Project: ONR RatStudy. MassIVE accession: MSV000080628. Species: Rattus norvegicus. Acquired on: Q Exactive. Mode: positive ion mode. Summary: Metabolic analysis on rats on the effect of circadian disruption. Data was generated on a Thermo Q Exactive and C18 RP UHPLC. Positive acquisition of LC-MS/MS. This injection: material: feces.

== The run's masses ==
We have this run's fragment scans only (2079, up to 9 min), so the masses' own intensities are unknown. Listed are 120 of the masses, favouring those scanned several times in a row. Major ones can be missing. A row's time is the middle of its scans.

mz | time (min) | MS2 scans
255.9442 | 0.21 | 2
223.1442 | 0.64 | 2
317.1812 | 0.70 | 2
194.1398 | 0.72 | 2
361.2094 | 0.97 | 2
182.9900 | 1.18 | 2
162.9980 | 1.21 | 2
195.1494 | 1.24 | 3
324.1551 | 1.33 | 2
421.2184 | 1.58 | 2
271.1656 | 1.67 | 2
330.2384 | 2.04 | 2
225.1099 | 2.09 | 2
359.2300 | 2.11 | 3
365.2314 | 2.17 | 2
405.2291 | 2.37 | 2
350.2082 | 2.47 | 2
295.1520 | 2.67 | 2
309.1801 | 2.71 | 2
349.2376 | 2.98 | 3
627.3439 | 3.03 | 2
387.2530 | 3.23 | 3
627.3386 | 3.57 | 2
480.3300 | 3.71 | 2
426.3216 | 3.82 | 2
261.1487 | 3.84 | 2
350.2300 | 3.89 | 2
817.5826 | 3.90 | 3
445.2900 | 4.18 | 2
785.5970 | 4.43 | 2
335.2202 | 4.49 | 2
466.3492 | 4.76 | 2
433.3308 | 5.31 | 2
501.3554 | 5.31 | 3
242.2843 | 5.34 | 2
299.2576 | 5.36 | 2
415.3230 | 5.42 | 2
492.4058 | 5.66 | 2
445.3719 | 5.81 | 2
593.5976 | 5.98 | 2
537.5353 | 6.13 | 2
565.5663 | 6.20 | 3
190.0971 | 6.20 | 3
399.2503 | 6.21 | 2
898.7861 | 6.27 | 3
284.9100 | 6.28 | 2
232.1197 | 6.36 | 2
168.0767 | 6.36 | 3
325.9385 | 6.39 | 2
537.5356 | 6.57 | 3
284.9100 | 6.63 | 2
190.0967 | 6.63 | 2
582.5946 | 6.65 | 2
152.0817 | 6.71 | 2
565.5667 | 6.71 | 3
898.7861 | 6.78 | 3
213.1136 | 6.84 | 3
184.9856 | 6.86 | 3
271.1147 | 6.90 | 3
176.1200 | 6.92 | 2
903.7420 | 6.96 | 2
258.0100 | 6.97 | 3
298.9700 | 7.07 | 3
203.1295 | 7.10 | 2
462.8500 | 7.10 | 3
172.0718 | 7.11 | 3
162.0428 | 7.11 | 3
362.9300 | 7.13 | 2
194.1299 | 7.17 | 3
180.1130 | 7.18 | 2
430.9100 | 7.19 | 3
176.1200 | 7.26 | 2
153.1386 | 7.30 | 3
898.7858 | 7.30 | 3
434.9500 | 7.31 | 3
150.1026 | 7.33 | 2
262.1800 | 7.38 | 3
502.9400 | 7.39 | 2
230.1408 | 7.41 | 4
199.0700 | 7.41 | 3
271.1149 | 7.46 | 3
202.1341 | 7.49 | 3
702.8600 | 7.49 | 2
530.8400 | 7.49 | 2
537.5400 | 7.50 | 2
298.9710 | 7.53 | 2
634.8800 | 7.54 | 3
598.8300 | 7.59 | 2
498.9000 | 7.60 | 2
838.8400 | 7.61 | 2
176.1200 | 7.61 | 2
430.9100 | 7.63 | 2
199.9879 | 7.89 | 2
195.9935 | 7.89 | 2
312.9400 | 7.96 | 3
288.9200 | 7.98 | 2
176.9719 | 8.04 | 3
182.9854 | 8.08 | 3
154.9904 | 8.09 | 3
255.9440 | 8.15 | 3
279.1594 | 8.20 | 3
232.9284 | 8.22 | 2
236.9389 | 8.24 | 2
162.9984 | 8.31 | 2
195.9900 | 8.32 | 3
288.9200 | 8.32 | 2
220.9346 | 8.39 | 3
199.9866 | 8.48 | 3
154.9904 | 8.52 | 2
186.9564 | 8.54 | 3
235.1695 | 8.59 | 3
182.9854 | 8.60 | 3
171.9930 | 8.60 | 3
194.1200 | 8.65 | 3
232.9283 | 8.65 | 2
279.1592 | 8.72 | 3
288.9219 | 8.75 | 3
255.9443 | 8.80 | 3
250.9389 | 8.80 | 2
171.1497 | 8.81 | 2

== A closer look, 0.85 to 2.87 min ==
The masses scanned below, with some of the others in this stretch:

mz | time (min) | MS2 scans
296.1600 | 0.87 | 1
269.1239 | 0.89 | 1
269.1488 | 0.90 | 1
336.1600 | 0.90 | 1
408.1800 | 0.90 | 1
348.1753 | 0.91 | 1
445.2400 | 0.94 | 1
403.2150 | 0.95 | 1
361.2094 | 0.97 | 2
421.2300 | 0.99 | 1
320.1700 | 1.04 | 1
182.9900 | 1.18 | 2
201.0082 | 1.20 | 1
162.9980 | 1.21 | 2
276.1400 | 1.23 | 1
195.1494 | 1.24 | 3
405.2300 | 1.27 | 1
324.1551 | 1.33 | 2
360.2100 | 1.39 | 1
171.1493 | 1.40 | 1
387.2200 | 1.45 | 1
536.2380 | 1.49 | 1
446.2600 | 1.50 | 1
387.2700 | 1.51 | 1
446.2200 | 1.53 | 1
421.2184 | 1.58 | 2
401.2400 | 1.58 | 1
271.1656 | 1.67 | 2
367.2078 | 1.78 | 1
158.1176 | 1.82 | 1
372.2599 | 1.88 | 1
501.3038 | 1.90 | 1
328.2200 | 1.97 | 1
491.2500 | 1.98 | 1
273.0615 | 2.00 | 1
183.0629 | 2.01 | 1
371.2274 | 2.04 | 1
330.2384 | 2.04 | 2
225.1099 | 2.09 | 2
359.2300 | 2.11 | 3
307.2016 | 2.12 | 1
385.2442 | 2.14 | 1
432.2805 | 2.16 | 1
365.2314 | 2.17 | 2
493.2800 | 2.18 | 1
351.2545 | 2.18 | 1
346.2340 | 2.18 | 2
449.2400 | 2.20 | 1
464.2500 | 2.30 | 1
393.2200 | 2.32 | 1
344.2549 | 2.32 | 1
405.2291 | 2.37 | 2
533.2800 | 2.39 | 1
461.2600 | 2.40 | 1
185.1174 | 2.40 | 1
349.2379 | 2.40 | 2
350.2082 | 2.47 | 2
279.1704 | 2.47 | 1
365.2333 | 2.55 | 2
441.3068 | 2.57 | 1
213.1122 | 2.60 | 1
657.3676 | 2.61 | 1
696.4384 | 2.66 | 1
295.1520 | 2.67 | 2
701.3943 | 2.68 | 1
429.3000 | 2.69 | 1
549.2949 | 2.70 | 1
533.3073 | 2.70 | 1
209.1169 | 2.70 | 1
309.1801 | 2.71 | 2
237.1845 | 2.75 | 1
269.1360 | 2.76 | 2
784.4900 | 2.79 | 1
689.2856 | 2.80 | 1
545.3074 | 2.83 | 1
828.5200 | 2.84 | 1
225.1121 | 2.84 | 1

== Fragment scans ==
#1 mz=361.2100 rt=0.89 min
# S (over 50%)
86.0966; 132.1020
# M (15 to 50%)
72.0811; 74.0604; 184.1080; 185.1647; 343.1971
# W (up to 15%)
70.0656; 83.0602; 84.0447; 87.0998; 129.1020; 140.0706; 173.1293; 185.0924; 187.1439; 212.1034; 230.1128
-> [M+H]+ of C15H28N4O6; a weak lead is Gln-Thr-Leu, CC(C)CC(NC(=O)C(NC(=O)C(N)CCC(N)=O)C(C)O)C(=O)O or something close to it. Estimated probability 0.51.
Assigned peaks: 70.0656: C4H8N+; 72.0811: C4H10N+; 74.0604: C3H8NO+; 83.0602: C4H7N2+; 84.0447: C4H6NO+; 86.0966: C5H12N+; 129.1020: C6H13N2O+; 132.1020: C6H14NO2+; 140.0706: C7H10NO2+; 173.1293: C8H17N2O2+; 184.1080: C8H14N3O2+; 185.0924: C8H13N2O3+; 185.1647: C10H21N2O+; 187.1439: C9H19N2O2+; 212.1034: C9H14N3O3+; 230.1128: C9H16N3O4+; 343.1971: C15H27N4O5+ (loss of H2O)
Structure candidates for C15H28N4O6 [M+H]+, most likely first: Gln-Thr-Leu, CC(C)CC(NC(=O)C(NC(=O)C(N)CCC(N)=O)C(C)O)C(=O)O 30%; Gln-Thr-Ile, CCC(C)C(NC(=O)C(NC(=O)C(N)CCC(N)=O)C(C)O)C(=O)O 11%; other 59%

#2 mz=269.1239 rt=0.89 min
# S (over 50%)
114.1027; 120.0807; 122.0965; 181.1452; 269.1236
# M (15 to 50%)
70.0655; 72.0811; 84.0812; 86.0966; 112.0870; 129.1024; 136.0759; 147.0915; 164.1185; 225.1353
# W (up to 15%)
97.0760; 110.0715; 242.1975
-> Neutral losses: CO2 to 225.1353. Fragments with one fitting formula: 147.0915 C9H11N2+, 97.0760 C5H9N2+, 86.0966 C5H12N+, 84.0812 C5H10N+, 72.0811 C4H10N+, 70.0655 C4H8N+. Commonly read as 86.0966 (leucine or isoleucine immonium), 84.0812 (lysine or pipecolate immonium), 70.0655 (proline immonium), though other structures fit. Ranked ion formulas (unconfirmed): C11H17N4O4+ 0.36. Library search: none.

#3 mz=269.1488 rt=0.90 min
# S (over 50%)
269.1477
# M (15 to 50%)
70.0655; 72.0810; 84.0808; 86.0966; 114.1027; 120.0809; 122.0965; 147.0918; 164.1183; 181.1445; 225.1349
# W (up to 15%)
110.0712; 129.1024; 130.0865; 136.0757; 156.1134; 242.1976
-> Fragments with one fitting formula: 147.0918 C9H11N2+, 122.0965 C8H12N+, 120.0809 C8H10N+, 86.0966 C5H12N+, 84.0808 C5H10N+, 72.0810 C4H10N+, 70.0655 C4H8N+. Commonly read as 120.0809 (phenylalanine immonium), 86.0966 (leucine or isoleucine immonium), 84.0808 (lysine or pipecolate immonium), though other structures fit. No formula scored well. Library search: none.

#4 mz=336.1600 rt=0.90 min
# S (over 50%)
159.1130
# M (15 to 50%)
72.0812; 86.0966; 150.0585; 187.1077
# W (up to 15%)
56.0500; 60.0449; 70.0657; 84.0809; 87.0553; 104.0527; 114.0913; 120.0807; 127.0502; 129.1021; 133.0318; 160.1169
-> [M+H]+ of C13H25N3O5S; a weak lead is Ser-Val-Met, CSCCC(NC(=O)C(NC(=O)C(N)CO)C(C)C)C(=O)O or something close to it. Estimated probability 0.63.
Assigned peaks: 56.0500: C3H6N+; 60.0449: C2H6NO+; 70.0657: C4H8N+; 72.0812: C4H10N+; 84.0809: C5H10N+; 86.0966: C5H12N+; 87.0553: C3H7N2O+; 104.0527: C4H10NS+; 114.0913: C6H12NO+; 120.0807: C8H10N+; 127.0502: C5H7N2O2+; 129.1021: C6H13N2O+; 133.0318: C5H9O2S+; 150.0585: C5H12NO2S+; 159.1130: C7H15N2O2+; 187.1077: C8H15N2O3+

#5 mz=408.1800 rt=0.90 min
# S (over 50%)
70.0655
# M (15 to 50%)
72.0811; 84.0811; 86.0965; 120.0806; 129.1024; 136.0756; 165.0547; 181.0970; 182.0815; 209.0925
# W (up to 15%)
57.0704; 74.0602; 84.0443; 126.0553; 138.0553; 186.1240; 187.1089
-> [M+H]+ of C19H25N3O7; a weak lead is Glu-Pro-Tyr, NC(CCC(=O)O)C(=O)N1CCCC1C(=O)NC(Cc1ccc(O)cc1)C(=O)O or something close to it. Estimated probability 0.64.
Assigned peaks: 57.0704: C4H9+; 70.0655: C4H8N+; 72.0811: C4H10N+; 74.0602: C3H8NO+; 84.0443: C4H6NO+; 84.0811: C5H10N+; 86.0965: C5H12N+; 120.0806: C8H10N+; 126.0553: C6H8NO2+; 129.1024: C6H13N2O+; 136.0756: C8H10NO+; 138.0553: C7H8NO2+; 165.0547: C9H9O3+; 181.0970: C9H13N2O2+; 182.0815: C9H12NO3+; 186.1240: C8H16N3O2+; 187.1089: C8H15N2O3+; 209.0925: C10H13N2O3+

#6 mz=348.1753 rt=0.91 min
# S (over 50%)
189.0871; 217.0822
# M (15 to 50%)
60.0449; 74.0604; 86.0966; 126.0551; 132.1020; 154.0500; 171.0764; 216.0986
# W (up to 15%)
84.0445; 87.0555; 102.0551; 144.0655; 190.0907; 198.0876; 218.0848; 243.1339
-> Likely formula C14H25N3O7 ([M+H]+, ion C14H26N3O7+). Estimated probability 0.97.
Assigned peaks: 60.0449: C2H6NO+; 74.0604: C3H8NO+; 84.0445: C4H6NO+; 86.0966: C5H12N+; 87.0555: C3H7N2O+; 102.0551: C4H8NO2+; 126.0551: C6H8NO2+; 132.1020: C6H14NO2+; 144.0655: C6H10NO3+; 154.0500: C7H8NO3+; 171.0764: C7H11N2O3+; 189.0871: C7H13N2O4+; 198.0876: C8H12N3O3+; 216.0986: C8H14N3O4+; 217.0822: C8H13N2O5+; 243.1339: C11H19N2O4+
Structure candidates for C14H25N3O7 [M+H]+, most likely first: Ser-Glu-Leu, CC(C)CC(NC(=O)C(CCC(=O)O)NC(=O)C(N)CO)C(=O)O 24%; Ser-Glu-Ile, CCC(C)C(NC(=O)C(CCC(=O)O)NC(=O)C(N)CO)C(=O)O 7%; other 69%

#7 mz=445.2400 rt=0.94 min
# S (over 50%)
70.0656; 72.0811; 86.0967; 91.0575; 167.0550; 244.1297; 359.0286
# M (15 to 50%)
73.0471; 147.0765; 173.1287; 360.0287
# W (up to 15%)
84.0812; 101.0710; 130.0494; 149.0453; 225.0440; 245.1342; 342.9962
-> Tentative composition C18H33N6O7+. The call may need more than this one scan. Estimated probability 0.51.
Assigned peaks: 70.0656: C4H8N+; 72.0811: C4H10N+; 84.0812: C5H10N+; 86.0967: C5H12N+; 101.0710: C4H9N2O+; 130.0494: C5H8NO3+; 147.0765: C5H11N2O3+; 167.0550: C5H11O6+; 173.1287: C8H17N2O2+; 244.1297: C10H18N3O4+

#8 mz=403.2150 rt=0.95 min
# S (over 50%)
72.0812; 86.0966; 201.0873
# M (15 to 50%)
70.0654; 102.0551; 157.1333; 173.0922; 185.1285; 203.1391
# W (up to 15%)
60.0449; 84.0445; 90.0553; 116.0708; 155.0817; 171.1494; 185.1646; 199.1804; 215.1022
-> Fragments with one fitting formula: 116.0708 C5H10NO2+, 102.0551 C4H8NO2+, 90.0553 C3H8NO2+, 86.0966 C5H12N+, 84.0445 C4H6NO+, 72.0812 C4H10N+, 70.0654 C4H8N+, 60.0449 C2H6NO+. Commonly read as 86.0966 (leucine or isoleucine immonium), 70.0654 (proline immonium), though other structures fit. No formula scored well. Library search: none.

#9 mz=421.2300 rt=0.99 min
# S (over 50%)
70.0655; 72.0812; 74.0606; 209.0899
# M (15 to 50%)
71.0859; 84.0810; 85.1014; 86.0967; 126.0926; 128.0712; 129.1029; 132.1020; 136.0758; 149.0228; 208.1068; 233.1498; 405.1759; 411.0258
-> Tentative composition C17H33N4O8+. Another ion of the same compound would help confirm this. Estimated probability 0.68.
Assigned peaks: 70.0655: C4H8N+; 71.0859: C5H11+; 72.0812: C4H10N+; 74.0606: C3H8NO+; 84.0810: C5H10N+; 85.1014: C6H13+; 86.0967: C5H12N+; 128.0712: C6H10NO2+; 129.1029: C6H13N2O+; 132.1020: C6H14NO2+; 136.0758: C8H10NO+; 149.0228: C8H5O3+; 233.1498: C10H21N2O4+

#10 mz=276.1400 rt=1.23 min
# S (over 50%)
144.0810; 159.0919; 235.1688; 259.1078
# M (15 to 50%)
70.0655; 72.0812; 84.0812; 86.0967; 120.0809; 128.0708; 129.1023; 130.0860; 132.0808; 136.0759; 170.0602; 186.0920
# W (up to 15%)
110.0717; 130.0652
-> Fragments with one fitting formula: 144.0810 C10H10N+, 132.0808 C9H10N+, 130.0652 C9H8N+, 120.0809 C8H10N+, 86.0967 C5H12N+, 84.0812 C5H10N+, 72.0812 C4H10N+, 70.0655 C4H8N+. Commonly read as 120.0809 (phenylalanine immonium), 86.0967 (leucine or isoleucine immonium), 84.0812 (lysine or pipecolate immonium), though other structures fit. No formula scored well. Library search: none.

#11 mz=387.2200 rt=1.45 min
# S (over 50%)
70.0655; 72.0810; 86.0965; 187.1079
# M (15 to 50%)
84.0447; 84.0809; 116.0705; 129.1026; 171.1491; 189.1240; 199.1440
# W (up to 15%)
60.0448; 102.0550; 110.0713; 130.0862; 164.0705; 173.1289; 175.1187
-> Fragments with one fitting formula: 129.1026 C6H13N2O+, 116.0705 C5H10NO2+, 102.0550 C4H8NO2+, 86.0965 C5H12N+, 84.0809 C5H10N+, 84.0447 C4H6NO+, 72.0810 C4H10N+, 70.0655 C4H8N+, 60.0448 C2H6NO+. Commonly read as 86.0965 (leucine or isoleucine immonium), 84.0809 (lysine or pipecolate immonium), 84.0447 (glutamate or glutamine fragment), though other structures fit. No formula scored well. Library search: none.

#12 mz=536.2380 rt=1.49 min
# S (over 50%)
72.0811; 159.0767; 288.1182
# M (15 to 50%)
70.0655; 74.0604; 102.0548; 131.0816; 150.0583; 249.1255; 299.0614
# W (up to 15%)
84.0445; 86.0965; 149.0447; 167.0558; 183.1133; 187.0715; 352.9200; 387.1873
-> Tentative composition C21H38N5O9S+. Estimated probability 0.55.
Assigned peaks: 70.0655: C4H8N+; 72.0811: C4H10N+; 74.0604: C3H8NO+; 84.0445: C4H6NO+; 86.0965: C5H12N+; 102.0548: C4H8NO2+; 131.0816: C5H11N2O2+; 149.0447: C5H9O5+; 150.0583: C5H12NO2S+; 159.0767: C6H11N2O3+; 183.1133: C9H15N2O2+; 187.0715: C7H11N2O4+; 299.0614: C10H11N4O7+
Structure candidates for C21H37N5O9S [M+H]+, most likely first: CSCCC(NC(=O)C(NC(=O)C(CCC(=O)O)NC(=O)C(C)NC(=O)C(N)CO)C(C)C)C(=O)O (in silico) 10%; other 90%

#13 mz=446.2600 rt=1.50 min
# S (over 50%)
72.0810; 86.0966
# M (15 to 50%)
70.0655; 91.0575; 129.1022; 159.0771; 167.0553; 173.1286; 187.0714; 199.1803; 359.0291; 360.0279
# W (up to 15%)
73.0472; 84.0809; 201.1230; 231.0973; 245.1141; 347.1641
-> Fragments with one fitting formula: 86.0966 C5H12N+, 84.0809 C5H10N+, 72.0810 C4H10N+, 70.0655 C4H8N+. Commonly read as 86.0966 (leucine or isoleucine immonium), 70.0655 (proline immonium), though other structures fit. No formula scored well. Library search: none.

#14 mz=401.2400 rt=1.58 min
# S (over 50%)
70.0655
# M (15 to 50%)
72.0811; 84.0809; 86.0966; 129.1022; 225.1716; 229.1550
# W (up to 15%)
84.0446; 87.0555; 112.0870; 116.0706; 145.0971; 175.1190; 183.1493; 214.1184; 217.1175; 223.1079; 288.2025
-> Likely formula C18H32N4O6 ([M+H]+, ion C18H33N4O6+). Estimated probability 0.72.
Assigned peaks: 70.0655: C4H8N+; 72.0811: C4H10N+; 84.0446: C4H6NO+; 84.0809: C5H10N+; 86.0966: C5H12N+; 87.0555: C3H7N2O+; 112.0870: C5H10N3+; 116.0706: C5H10NO2+; 129.1022: C6H13N2O+; 145.0971: C6H13N2O2+; 175.1190: C6H15N4O2+; 183.1493: C10H19N2O+; 214.1184: C9H16N3O3+; 217.1175: C9H17N2O4+; 223.1079: C11H15N2O3+; 225.1716: C11H21N4O+; 229.1550: C11H21N2O3+

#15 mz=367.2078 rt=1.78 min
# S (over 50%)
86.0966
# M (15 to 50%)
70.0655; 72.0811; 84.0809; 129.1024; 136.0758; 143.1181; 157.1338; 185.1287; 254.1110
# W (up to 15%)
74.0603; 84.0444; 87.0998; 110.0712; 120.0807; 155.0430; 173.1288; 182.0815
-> Fragments with one fitting formula: 120.0807 C8H10N+, 86.0966 C5H12N+, 84.0809 C5H10N+, 84.0444 C4H6NO+, 74.0603 C3H8NO+, 72.0811 C4H10N+, 70.0655 C4H8N+. Commonly read as 86.0966 (leucine or isoleucine immonium), 84.0809 (lysine or pipecolate immonium), 70.0655 (proline immonium), though other structures fit. Ranked ion formulas (unconfirmed): C15H31N2O8+ 0.20. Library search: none.

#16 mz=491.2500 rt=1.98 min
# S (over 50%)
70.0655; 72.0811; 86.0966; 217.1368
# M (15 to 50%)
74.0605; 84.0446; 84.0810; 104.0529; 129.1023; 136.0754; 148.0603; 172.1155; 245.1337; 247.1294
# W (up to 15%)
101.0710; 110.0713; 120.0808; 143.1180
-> Tentative composition C24H35N4O7+. Estimated probability 0.67.
Assigned peaks: 70.0655: C4H8N+; 72.0811: C4H10N+; 74.0605: C3H8NO+; 84.0446: C4H6NO+; 84.0810: C5H10N+; 86.0966: C5H12N+; 101.0710: C4H9N2O+; 110.0713: C5H8N3+; 120.0808: C8H10N+; 129.1023: C6H13N2O+; 136.0754: C8H10NO+; 143.1180: C7H15N2O+; 148.0603: C5H10NO4+; 245.1337: C19H17+; 247.1294: C10H19N2O5+

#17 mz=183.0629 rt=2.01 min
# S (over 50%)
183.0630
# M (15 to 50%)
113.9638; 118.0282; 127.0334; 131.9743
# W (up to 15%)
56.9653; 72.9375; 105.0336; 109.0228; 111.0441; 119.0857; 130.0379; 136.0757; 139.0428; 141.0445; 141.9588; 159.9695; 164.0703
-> No formula scored well. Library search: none.

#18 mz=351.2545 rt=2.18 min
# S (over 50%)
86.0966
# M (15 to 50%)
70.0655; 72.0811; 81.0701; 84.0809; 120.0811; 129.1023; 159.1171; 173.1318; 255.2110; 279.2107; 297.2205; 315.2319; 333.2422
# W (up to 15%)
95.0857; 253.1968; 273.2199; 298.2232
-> Neutral losses: 2 H2O to 315.2319. Fragments with one fitting formula: 159.1171 C12H15+, 120.0811 C8H10N+, 95.0857 C7H11+, 86.0966 C5H12N+, 84.0809 C5H10N+, 81.0701 C6H9+, 72.0811 C4H10N+, 70.0655 C4H8N+. Commonly read as 120.0811 (phenylalanine immonium), 86.0966 (leucine or isoleucine immonium), 84.0809 (lysine or pipecolate immonium), though other structures fit. Ranked ion formulas (unconfirmed): C22H31N4+ 0.16. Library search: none.

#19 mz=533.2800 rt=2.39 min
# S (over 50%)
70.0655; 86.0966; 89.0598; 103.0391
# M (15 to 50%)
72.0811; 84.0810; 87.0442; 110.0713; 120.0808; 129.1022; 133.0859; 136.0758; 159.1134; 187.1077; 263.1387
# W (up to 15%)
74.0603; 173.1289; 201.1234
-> Fragments with one fitting formula: 120.0808 C8H10N+, 103.0391 C4H7O3+, 89.0598 C4H9O2+, 87.0442 C4H7O2+, 86.0966 C5H12N+, 84.0810 C5H10N+, 74.0603 C3H8NO+, 72.0811 C4H10N+, 70.0655 C4H8N+. Commonly read as 120.0808 (phenylalanine immonium), 89.0598 (polyethylene glycol unit), 86.0966 (leucine or isoleucine immonium), though other structures fit. No formula scored well. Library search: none.

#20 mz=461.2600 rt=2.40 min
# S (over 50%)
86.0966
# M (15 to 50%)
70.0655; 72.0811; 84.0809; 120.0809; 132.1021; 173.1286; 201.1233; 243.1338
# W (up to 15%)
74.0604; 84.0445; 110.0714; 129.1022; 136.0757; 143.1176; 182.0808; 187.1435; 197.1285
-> Likely formula C20H36N4O8 ([M+H]+, ion C20H37N4O8+). This scan alone may not settle the call. Estimated probability 0.89.
Assigned peaks: 70.0655: C4H8N+; 72.0811: C4H10N+; 74.0604: C3H8NO+; 84.0445: C4H6NO+; 84.0809: C5H10N+; 86.0966: C5H12N+; 110.0714: C5H8N3+; 120.0809: C8H10N+; 129.1022: C6H13N2O+; 132.1021: C6H14NO2+; 136.0757: C8H10NO+; 143.1176: C7H15N2O+; 173.1286: C8H17N2O2+; 182.0808: C9H12NO3+; 187.1435: C9H19N2O2+; 197.1285: C10H17N2O2+; 201.1233: C9H17N2O3+; 243.1338: C11H19N2O4+

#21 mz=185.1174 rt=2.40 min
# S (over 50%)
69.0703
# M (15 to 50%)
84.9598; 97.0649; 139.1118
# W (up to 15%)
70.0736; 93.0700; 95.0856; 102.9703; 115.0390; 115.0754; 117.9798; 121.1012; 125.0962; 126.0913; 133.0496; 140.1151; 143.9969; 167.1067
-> Likely formula C10H16O3 ([M+H]+, ion C10H17O3+). Estimated probability 0.71.
Assigned peaks: 69.0703: C5H9+; 93.0700: C7H9+ (loss of C3H8O3); 95.0856: C7H11+ (loss of C3H6O3); 97.0649: C6H9O+ (loss of C4H8O2); 115.0390: C5H7O3+ (loss of C5H10); 115.0754: C6H11O2+ (loss of C4H6O); 121.1012: C9H13+ (loss of CH2O2 + H2O); 125.0962: C8H13O+ (loss of C2H4O2); 139.1118: C9H15O+ (loss of CH2O2); 167.1067: C10H15O2+ (loss of H2O)

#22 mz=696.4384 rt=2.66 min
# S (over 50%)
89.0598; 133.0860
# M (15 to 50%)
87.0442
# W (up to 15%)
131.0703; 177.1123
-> Likely HO-PEG15-OH, OCCOCCOCCOCCOCCOCCOCCOCCOCCOCCOCCOCCOCCOCCOCCO (C30H62O16, [M+NH4]+). Estimated probability 0.89. Class: Organooxygen compounds.
Assigned peaks: 87.0442: C4H7O2+; 89.0598: C4H9O2+ (piece *CCOCCO); 131.0703: C6H11O3+; 133.0860: C6H13O3+ (piece *CCOCCOCCO); 177.1123: C8H17O4+ (piece *CCOCCOCCOCCO)
Structure candidates for C30H62O16 [M+NH4]+, most likely first: HO-PEG15-OH, OCCOCCOCCOCCOCCOCCOCCOCCOCCOCCOCCOCCOCCOCCOCCO 89%; other 11%

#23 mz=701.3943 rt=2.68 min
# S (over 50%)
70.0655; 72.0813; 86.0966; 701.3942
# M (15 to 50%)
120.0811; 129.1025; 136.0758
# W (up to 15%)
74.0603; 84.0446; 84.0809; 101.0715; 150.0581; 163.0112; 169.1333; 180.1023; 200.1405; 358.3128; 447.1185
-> Appears at about the same time as scan 22, and the two masses fit one molecule, C30H62O16, as [M+NH4]+ there and [M+Na]+ here. Going by this scan only: Fragments with one fitting formula: 120.0811 C8H10N+, 101.0715 C4H9N2O+, 86.0966 C5H12N+, 84.0809 C5H10N+, 84.0446 C4H6NO+, 74.0603 C3H8NO+, 72.0813 C4H10N+, 70.0655 C4H8N+. Commonly read as 120.0811 (phenylalanine immonium), 86.0966 (leucine or isoleucine immonium), 70.0655 (proline immonium), though other structures fit. No formula scored well. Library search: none.

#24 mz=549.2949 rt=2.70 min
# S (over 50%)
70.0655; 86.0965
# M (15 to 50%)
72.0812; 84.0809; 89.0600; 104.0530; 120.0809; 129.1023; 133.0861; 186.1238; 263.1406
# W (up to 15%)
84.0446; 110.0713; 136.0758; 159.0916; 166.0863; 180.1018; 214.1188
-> Fragments with one fitting formula: 159.0916 C10H11N2+, 120.0809 C8H10N+, 89.0600 C4H9O2+, 86.0965 C5H12N+, 84.0809 C5H10N+, 84.0446 C4H6NO+, 72.0812 C4H10N+, 70.0655 C4H8N+. Commonly read as 120.0809 (phenylalanine immonium), 89.0600 (polyethylene glycol unit), 86.0965 (leucine or isoleucine immonium), though other structures fit. No formula scored well. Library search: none.

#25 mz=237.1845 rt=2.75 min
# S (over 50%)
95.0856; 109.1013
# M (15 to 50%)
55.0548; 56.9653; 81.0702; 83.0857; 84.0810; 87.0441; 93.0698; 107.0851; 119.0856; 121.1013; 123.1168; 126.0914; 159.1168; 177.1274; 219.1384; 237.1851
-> Fragments with one fitting formula: 123.1168 C9H15+, 121.1013 C9H13+, 119.0856 C9H11+, 109.1013 C8H13+, 107.0851 C8H11+, 95.0856 C7H11+, 93.0698 C7H9+, 87.0441 C4H7O2+, 83.0857 C6H11+, 81.0702 C6H9+, 55.0548 C4H7+. No formula scored well. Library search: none.

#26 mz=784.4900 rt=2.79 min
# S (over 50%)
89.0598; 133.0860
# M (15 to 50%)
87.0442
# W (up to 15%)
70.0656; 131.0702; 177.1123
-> Likely HO-PEG17-OH, OCCOCCOCCOCCOCCOCCOCCOCCOCCOCCOCCOCCOCCOCCOCCOCCOCCO (C34H70O18, [M+NH4]+). Estimated probability 0.87.
Assigned peaks: 87.0442: C4H7O2+; 89.0598: C4H9O2+ (piece *CCOCCO); 131.0702: C6H11O3+; 133.0860: C6H13O3+ (piece *CCOCCOCCO); 177.1123: C8H17O4+ (piece *CCOCCOCCOCCO)
Structure candidates for C34H70O18 [M+NH4]+, most likely first: HO-PEG17-OH, OCCOCCOCCOCCOCCOCCOCCOCCOCCOCCOCCOCCOCCOCCOCCOCCOCCO 87%; other 13%

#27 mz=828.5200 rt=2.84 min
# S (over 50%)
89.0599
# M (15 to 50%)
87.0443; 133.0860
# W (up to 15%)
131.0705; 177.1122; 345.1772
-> Likely OCCOCCOCCOCCOCCOCCOCCOCCOCCOCCOCCOCCOCCOCCOCCOCCOCCOCCO (C36H74O19, [M+NH4]+). Estimated probability 0.70. Class: Organooxygen compounds.
Assigned peaks: 87.0443: C4H7O2+; 89.0599: C4H9O2+ (piece *CCOCCO); 131.0705: C6H11O3+; 133.0860: C6H13O3+ (piece *CCOCCOCCO); 177.1122: C8H17O4+ (piece *CCOCCOCCOCCO); 345.1772: C13H29O10+
Structure candidates for C36H74O19 [M+NH4]+, most likely first: OCCOCCOCCOCCOCCOCCOCCOCCOCCOCCOCCOCCOCCOCCOCCOCCOCCOCCO 70%; other 30%

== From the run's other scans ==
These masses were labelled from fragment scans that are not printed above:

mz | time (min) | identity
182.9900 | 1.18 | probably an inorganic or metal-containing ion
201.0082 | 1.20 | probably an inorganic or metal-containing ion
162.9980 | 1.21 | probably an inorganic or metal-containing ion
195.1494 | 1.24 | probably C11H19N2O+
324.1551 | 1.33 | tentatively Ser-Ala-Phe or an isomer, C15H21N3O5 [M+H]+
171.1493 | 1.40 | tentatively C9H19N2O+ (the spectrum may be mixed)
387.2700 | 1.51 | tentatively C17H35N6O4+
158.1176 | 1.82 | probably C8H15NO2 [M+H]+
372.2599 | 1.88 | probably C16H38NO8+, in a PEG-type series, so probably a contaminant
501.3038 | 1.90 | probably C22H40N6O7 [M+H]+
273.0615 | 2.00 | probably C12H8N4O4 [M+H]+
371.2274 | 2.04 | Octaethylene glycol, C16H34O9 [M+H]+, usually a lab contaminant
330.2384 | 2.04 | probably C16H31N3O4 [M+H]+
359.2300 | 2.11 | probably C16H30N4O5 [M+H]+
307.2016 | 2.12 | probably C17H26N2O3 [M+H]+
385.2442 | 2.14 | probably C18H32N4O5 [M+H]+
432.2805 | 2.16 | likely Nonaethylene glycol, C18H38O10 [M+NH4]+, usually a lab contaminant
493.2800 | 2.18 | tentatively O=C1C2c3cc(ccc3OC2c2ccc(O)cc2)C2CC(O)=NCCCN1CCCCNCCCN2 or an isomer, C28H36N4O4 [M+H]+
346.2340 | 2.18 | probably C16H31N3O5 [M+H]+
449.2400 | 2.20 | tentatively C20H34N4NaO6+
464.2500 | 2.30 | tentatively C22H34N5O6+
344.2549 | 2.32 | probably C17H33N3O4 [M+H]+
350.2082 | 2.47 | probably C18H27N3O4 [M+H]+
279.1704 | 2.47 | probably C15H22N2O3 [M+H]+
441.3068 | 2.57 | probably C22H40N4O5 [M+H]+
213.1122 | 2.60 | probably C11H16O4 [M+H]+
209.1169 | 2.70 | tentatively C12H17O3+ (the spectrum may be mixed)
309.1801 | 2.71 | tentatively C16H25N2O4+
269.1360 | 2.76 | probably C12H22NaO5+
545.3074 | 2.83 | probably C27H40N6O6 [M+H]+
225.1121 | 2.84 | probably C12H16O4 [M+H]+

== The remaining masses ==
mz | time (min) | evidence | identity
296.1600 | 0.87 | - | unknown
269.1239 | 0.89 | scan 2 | unknown
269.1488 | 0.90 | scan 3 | unknown
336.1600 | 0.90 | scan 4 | tentatively Ser-Val-Met or an isomer, C13H25N3O5S [M+H]+
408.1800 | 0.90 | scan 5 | tentatively Glu-Pro-Tyr or an isomer, C19H25N3O7 [M+H]+
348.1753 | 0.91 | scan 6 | probably C14H25N3O7 [M+H]+
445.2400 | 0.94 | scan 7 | tentatively C18H33N6O7+
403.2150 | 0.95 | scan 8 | unknown
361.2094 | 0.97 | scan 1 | tentatively Gln-Thr-Leu or an isomer, C15H28N4O6 [M+H]+
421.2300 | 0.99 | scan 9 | tentatively C17H33N4O8+
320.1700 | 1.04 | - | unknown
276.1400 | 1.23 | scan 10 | unknown
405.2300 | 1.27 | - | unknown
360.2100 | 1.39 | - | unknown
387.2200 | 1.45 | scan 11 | unknown
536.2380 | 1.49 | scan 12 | tentatively C21H38N5O9S+
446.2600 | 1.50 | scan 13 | unknown
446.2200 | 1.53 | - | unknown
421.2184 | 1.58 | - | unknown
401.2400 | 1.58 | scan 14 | probably C18H32N4O6 [M+H]+
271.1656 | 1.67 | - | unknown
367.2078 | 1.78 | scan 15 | unknown
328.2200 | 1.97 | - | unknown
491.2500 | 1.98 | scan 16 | tentatively C24H35N4O7+
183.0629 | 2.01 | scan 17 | unknown
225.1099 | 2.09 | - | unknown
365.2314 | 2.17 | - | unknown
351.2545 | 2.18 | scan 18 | unknown
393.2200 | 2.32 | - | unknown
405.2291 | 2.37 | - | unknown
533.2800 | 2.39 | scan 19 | unknown
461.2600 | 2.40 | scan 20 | probably C20H36N4O8 [M+H]+
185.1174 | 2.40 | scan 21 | probably C10H16O3 [M+H]+
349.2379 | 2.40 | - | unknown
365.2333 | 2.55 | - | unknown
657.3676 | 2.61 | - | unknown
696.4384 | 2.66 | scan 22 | likely HO-PEG15-OH, C30H62O16 [M+NH4]+, usually a lab contaminant
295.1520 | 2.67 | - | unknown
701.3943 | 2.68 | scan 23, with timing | probably [M+Na]+ of the molecule that gives 696.4384 (likely HO-PEG15-OH), usually a lab contaminant
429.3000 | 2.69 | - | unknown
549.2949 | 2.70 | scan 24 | unknown
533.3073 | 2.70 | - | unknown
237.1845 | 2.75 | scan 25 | unknown
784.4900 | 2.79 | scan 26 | likely HO-PEG17-OH, C34H70O18 [M+NH4]+, usually a lab contaminant
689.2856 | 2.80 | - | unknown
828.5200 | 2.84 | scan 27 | likely OCCOCCOCCOCCOCCOCCOCCOCCOCCOCCOCCOCCOCCOCCOCCOCCOCCOCCO, C36H74O19 [M+NH4]+, usually a lab contaminant

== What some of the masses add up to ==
- At 2.66 min, 2 masses probably come from one molecule, likely HO-PEG15-OH (C30H62O16), usually a lab contaminant: 696.4384 [M+NH4]+ and 701.3943 [M+Na]+.